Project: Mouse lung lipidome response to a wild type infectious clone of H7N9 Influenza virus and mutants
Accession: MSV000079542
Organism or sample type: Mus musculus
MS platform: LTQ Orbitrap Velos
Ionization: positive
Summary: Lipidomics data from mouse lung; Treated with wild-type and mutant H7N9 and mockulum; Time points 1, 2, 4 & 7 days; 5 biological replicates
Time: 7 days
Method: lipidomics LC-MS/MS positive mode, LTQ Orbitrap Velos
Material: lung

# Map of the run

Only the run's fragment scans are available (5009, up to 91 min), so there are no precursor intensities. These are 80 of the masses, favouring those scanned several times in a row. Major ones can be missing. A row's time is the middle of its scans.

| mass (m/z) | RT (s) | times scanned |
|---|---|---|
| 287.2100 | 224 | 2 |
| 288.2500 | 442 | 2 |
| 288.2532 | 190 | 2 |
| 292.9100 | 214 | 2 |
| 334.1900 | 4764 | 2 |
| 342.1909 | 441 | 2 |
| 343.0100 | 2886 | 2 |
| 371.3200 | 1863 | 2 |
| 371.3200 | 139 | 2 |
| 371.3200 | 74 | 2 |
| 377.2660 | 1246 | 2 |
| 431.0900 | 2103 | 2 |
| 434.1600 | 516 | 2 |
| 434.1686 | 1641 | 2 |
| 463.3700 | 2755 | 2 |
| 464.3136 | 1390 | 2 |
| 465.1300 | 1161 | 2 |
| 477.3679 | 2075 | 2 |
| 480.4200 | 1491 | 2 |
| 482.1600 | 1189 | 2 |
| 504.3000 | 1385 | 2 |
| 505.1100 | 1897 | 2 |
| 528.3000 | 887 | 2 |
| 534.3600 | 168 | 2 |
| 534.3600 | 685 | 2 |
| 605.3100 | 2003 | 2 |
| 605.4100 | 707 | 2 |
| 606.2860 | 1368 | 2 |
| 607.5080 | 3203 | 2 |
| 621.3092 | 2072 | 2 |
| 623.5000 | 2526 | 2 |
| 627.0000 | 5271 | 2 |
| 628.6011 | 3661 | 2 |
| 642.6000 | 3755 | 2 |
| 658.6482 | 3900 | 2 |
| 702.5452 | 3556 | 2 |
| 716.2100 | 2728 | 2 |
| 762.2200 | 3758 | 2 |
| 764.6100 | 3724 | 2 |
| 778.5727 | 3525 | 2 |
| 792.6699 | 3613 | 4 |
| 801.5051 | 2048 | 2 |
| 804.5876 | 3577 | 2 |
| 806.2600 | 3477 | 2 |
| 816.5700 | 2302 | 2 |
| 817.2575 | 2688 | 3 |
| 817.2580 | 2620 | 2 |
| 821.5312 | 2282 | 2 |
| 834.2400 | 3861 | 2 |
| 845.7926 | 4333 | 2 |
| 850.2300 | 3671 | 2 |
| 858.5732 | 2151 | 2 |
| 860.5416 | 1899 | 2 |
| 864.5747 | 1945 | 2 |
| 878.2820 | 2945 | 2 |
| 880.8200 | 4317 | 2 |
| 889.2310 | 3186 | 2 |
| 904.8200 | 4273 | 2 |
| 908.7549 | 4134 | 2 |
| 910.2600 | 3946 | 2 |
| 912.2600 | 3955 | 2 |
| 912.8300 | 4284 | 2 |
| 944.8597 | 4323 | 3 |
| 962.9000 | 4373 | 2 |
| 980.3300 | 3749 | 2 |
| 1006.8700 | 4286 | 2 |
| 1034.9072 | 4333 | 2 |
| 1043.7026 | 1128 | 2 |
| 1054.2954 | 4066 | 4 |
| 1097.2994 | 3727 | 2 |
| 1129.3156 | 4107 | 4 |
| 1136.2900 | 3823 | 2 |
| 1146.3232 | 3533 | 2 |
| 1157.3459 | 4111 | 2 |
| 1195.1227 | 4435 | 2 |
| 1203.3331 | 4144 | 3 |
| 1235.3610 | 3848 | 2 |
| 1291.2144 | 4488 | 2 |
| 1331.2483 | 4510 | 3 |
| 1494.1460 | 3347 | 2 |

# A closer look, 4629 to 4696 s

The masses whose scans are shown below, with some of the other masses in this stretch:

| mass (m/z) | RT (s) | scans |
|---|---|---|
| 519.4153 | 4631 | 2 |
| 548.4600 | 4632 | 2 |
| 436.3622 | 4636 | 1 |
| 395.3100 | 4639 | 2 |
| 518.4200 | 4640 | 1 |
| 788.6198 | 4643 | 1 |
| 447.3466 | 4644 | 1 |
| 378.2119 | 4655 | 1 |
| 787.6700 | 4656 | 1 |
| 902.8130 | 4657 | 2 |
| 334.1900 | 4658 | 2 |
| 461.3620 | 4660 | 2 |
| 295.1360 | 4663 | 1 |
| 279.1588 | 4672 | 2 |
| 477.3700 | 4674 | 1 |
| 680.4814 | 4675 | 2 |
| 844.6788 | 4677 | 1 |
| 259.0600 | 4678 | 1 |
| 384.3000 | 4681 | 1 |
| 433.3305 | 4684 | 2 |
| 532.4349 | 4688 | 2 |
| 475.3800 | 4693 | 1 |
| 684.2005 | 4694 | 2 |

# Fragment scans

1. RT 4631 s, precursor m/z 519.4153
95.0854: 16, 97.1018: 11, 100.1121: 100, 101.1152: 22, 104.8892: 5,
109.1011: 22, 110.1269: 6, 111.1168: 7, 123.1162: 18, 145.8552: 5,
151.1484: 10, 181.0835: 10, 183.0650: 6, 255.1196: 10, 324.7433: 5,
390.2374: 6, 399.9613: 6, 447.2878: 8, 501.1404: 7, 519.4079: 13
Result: Ion formula probably C31H55N2O4+. This scan alone may not settle the call. Estimated probability 0.78.

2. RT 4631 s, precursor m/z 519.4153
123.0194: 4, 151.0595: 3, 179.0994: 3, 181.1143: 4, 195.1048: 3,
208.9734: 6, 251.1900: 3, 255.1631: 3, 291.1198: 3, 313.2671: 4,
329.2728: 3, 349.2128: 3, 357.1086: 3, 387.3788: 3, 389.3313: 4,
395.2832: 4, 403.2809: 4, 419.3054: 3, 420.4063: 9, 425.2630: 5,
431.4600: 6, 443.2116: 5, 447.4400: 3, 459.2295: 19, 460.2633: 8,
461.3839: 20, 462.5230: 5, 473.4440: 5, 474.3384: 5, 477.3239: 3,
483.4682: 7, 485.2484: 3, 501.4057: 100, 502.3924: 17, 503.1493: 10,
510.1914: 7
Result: Ion formula probably C31H55N2O4+. Estimated probability 0.80.

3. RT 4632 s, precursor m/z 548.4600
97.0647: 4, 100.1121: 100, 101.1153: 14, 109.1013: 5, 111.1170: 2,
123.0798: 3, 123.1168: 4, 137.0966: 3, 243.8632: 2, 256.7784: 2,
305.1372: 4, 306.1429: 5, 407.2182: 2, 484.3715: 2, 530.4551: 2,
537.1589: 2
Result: Low-mass fragments fit 109.1013 C8H13+, 100.1121 C6H14N+.

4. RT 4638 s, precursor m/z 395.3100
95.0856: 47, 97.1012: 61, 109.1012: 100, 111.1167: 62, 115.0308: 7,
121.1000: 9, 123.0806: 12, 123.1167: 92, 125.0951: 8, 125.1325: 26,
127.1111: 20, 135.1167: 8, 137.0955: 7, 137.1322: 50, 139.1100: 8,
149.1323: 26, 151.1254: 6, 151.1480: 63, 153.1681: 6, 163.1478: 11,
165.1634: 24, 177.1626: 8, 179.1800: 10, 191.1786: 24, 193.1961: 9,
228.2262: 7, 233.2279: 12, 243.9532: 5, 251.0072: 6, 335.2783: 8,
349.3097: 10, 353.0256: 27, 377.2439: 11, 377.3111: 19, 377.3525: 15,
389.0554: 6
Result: Low-mass fragments fit 151.1480 C11H19+, 123.1167 C9H15+, 111.1167 C8H15+, 109.1012 C8H13+, 97.1012 C7H13+.

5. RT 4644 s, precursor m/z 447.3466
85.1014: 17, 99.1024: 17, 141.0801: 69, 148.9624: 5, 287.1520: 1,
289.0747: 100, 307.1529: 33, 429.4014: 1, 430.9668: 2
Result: Ion formula probably C28H47O4+. This scan alone may not settle the call. Much of the strong signal is not assigned to this ion.

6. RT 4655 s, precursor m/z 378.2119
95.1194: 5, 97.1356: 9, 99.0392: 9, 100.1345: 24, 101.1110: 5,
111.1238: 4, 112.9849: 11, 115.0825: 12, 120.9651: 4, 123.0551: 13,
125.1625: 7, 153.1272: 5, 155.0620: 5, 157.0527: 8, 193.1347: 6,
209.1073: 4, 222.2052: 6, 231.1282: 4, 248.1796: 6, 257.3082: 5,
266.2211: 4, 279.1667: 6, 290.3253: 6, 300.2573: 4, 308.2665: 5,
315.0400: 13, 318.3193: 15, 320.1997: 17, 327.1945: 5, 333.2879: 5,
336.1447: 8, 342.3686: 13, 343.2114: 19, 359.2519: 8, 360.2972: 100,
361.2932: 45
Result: Low-mass fragments fit 153.1272 C10H17O+, 123.0551 C6H7N2O+.

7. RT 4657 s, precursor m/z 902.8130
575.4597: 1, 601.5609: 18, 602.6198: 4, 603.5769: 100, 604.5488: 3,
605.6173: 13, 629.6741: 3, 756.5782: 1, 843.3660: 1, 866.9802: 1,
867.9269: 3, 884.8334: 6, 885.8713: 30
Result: Ion formula probably C57H108NO6+.

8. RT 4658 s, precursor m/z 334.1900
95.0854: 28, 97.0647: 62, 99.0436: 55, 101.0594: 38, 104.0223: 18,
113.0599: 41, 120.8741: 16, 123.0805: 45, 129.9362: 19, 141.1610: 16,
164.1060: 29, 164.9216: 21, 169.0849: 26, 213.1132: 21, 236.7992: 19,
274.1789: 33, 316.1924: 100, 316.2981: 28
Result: Low-mass fragments fit 123.0805 C8H11O+, 113.0599 C6H9O2+, 97.0647 C6H9O+, 95.0854 C7H11+.

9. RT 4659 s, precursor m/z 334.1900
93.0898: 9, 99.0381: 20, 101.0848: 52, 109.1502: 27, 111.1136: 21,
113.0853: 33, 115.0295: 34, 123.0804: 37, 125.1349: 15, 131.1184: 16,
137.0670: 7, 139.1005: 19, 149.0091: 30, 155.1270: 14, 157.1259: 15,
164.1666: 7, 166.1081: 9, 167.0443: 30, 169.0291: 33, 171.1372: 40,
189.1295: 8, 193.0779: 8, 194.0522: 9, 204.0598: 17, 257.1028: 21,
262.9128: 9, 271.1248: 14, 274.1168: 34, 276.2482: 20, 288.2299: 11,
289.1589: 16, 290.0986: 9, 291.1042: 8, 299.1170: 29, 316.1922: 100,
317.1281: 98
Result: Low-mass fragments fit 131.1184 C6H15N2O+, 123.0804 C8H11O+.

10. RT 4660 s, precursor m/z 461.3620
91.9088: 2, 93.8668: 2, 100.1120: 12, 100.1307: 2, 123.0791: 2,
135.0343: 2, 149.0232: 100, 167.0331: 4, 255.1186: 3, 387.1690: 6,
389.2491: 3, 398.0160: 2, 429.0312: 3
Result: C29H49O4+; most likely C29H48O4 as [M+H]+. No structure assigned. Estimated probability 0.91. Likely class: Benzene and substituted derivatives.
Candidates for C29H48O4 [M+H]+, with the chance of each:
1-O-decyl 2-O-undecyl benzene-1,2-dicarboxylate, CCCCCCCCCCCOC(=O)c1ccccc1C(=O)OCCCCCCCCCC 0.16
2-henicosoxycarbonylbenzoic acid, CCCCCCCCCCCCCCCCCCCCCOC(=O)c1ccccc1C(=O)O 0.10
2-O-heptan-2-yl 1-O-tetradecyl benzene-1,2-dicarboxylate, CCCCCCCCCCCCCCOC(=O)c1ccccc1C(=O)OC(C)CCCCC 0.03
something else 0.71

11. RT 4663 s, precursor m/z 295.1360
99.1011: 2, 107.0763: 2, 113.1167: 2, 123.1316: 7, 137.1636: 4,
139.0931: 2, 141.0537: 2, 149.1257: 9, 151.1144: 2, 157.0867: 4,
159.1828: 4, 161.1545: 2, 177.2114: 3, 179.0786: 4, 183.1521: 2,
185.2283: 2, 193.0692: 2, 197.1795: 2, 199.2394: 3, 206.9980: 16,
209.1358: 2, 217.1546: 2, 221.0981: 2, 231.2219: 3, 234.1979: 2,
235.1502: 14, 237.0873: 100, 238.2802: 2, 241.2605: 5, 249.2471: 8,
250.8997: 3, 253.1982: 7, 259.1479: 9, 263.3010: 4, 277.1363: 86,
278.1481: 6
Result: Likely siloxane background ion. This scan alone may not settle the call. Estimated probability 0.93.

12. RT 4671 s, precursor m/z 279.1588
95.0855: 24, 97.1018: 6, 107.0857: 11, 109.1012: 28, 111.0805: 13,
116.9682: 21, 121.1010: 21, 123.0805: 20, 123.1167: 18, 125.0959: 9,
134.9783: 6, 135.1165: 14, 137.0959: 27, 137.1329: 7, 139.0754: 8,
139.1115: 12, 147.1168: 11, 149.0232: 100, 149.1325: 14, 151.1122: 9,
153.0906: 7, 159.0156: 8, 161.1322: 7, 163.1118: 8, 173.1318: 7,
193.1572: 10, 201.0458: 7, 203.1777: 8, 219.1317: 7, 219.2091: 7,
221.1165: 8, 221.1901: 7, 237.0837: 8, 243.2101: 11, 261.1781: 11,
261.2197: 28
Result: C16H23O4+; most likely C16H22O4 as [M+H]+. No structure assigned. Estimated probability 1.00. Likely class: Benzene and substituted derivatives.
Candidates for C16H22O4 [M+H]+, with the chance of each:
Dibutyl phthalate, CCCCOC(=O)c1ccccc1C(=O)OCCCC 0.20
Diisobutyl phthalate, CC(C)COC(=O)c1ccccc1C(=O)OCC(C)C 0.07
Octyl hydrogen phthalate, CCCCCCCCOC(=O)c1ccccc1C(=O)O 0.03
something else 0.70

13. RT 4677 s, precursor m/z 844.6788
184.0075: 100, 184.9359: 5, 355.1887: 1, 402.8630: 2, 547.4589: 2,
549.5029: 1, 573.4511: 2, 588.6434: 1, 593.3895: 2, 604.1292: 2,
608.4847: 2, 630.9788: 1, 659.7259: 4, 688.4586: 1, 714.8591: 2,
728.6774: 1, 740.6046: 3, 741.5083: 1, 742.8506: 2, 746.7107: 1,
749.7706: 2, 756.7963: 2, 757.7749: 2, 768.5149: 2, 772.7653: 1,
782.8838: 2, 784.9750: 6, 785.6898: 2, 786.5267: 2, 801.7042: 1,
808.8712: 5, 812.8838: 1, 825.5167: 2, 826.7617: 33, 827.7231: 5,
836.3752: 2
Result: Ion formula probably C48H95NO8P+. This scan alone may not settle the call. Estimated probability 0.75.

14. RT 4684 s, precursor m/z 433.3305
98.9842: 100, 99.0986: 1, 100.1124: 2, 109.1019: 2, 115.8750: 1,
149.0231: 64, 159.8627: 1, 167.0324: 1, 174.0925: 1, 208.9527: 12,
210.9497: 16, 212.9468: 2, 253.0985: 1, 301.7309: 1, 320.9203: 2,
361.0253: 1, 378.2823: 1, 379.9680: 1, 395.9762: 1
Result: Ion formula probably C27H45O4+. Much of the strong signal is not assigned to this ion.

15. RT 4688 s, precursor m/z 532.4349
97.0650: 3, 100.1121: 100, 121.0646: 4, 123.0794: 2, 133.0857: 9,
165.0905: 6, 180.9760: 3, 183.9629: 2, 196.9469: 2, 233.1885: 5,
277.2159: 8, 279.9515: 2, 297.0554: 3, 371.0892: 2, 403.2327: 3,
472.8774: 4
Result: Ranked ion formulas (unconfirmed): C33H58NO4+ 0.77. Low-mass fragments fit 133.0857 C6H13O3+, 100.1121 C6H14N+.

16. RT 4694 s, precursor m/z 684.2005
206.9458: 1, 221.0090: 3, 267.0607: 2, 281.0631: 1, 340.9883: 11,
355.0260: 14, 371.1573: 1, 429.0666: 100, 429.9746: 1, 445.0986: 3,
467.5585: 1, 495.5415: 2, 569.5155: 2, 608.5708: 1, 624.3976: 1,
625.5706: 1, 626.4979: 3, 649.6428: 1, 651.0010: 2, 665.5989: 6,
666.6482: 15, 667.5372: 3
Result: Likely siloxane background ion. This scan alone may not settle the call. Estimated probability 0.93.

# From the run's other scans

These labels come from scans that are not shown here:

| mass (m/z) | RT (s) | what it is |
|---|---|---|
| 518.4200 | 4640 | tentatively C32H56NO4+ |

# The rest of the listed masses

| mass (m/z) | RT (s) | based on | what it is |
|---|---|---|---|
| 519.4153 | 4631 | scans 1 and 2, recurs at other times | tentatively C31H55N2O4+ (perhaps background, or a peak's tail) |
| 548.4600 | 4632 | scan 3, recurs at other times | unlabelled (perhaps background, or a peak's tail) |
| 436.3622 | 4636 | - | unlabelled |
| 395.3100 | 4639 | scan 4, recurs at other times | unlabelled (perhaps background, or a peak's tail) |
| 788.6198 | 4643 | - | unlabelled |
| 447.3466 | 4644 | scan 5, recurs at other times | tentatively C28H47O4+ (the spectrum may be mixed) (perhaps background, or a peak's tail) |
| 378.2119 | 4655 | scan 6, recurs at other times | unlabelled (perhaps background, or a peak's tail) |
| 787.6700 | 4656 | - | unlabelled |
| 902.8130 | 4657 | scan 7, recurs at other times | tentatively C57H108NO6+ (perhaps background, or a peak's tail) |
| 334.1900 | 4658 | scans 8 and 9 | unlabelled |
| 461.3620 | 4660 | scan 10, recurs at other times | probably C29H48O4 [M+H]+ (perhaps background, or a peak's tail) |
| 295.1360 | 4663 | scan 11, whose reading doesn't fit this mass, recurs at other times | unlabelled (perhaps background, or a peak's tail) |
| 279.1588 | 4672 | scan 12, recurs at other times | probably C16H22O4 [M+H]+ (perhaps background, or a peak's tail) |
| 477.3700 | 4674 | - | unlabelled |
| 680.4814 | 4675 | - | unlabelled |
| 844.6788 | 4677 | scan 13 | tentatively C48H95NO8P+ |
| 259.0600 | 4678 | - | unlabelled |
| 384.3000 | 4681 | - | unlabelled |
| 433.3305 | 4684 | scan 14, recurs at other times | tentatively C27H45O4+ (the spectrum may be mixed) (perhaps background, or a peak's tail) |
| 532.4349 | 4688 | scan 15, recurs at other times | unlabelled (perhaps background, or a peak's tail) |
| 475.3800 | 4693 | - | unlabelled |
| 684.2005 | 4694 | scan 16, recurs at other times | probably a siloxane background ion (perhaps background, or a peak's tail) |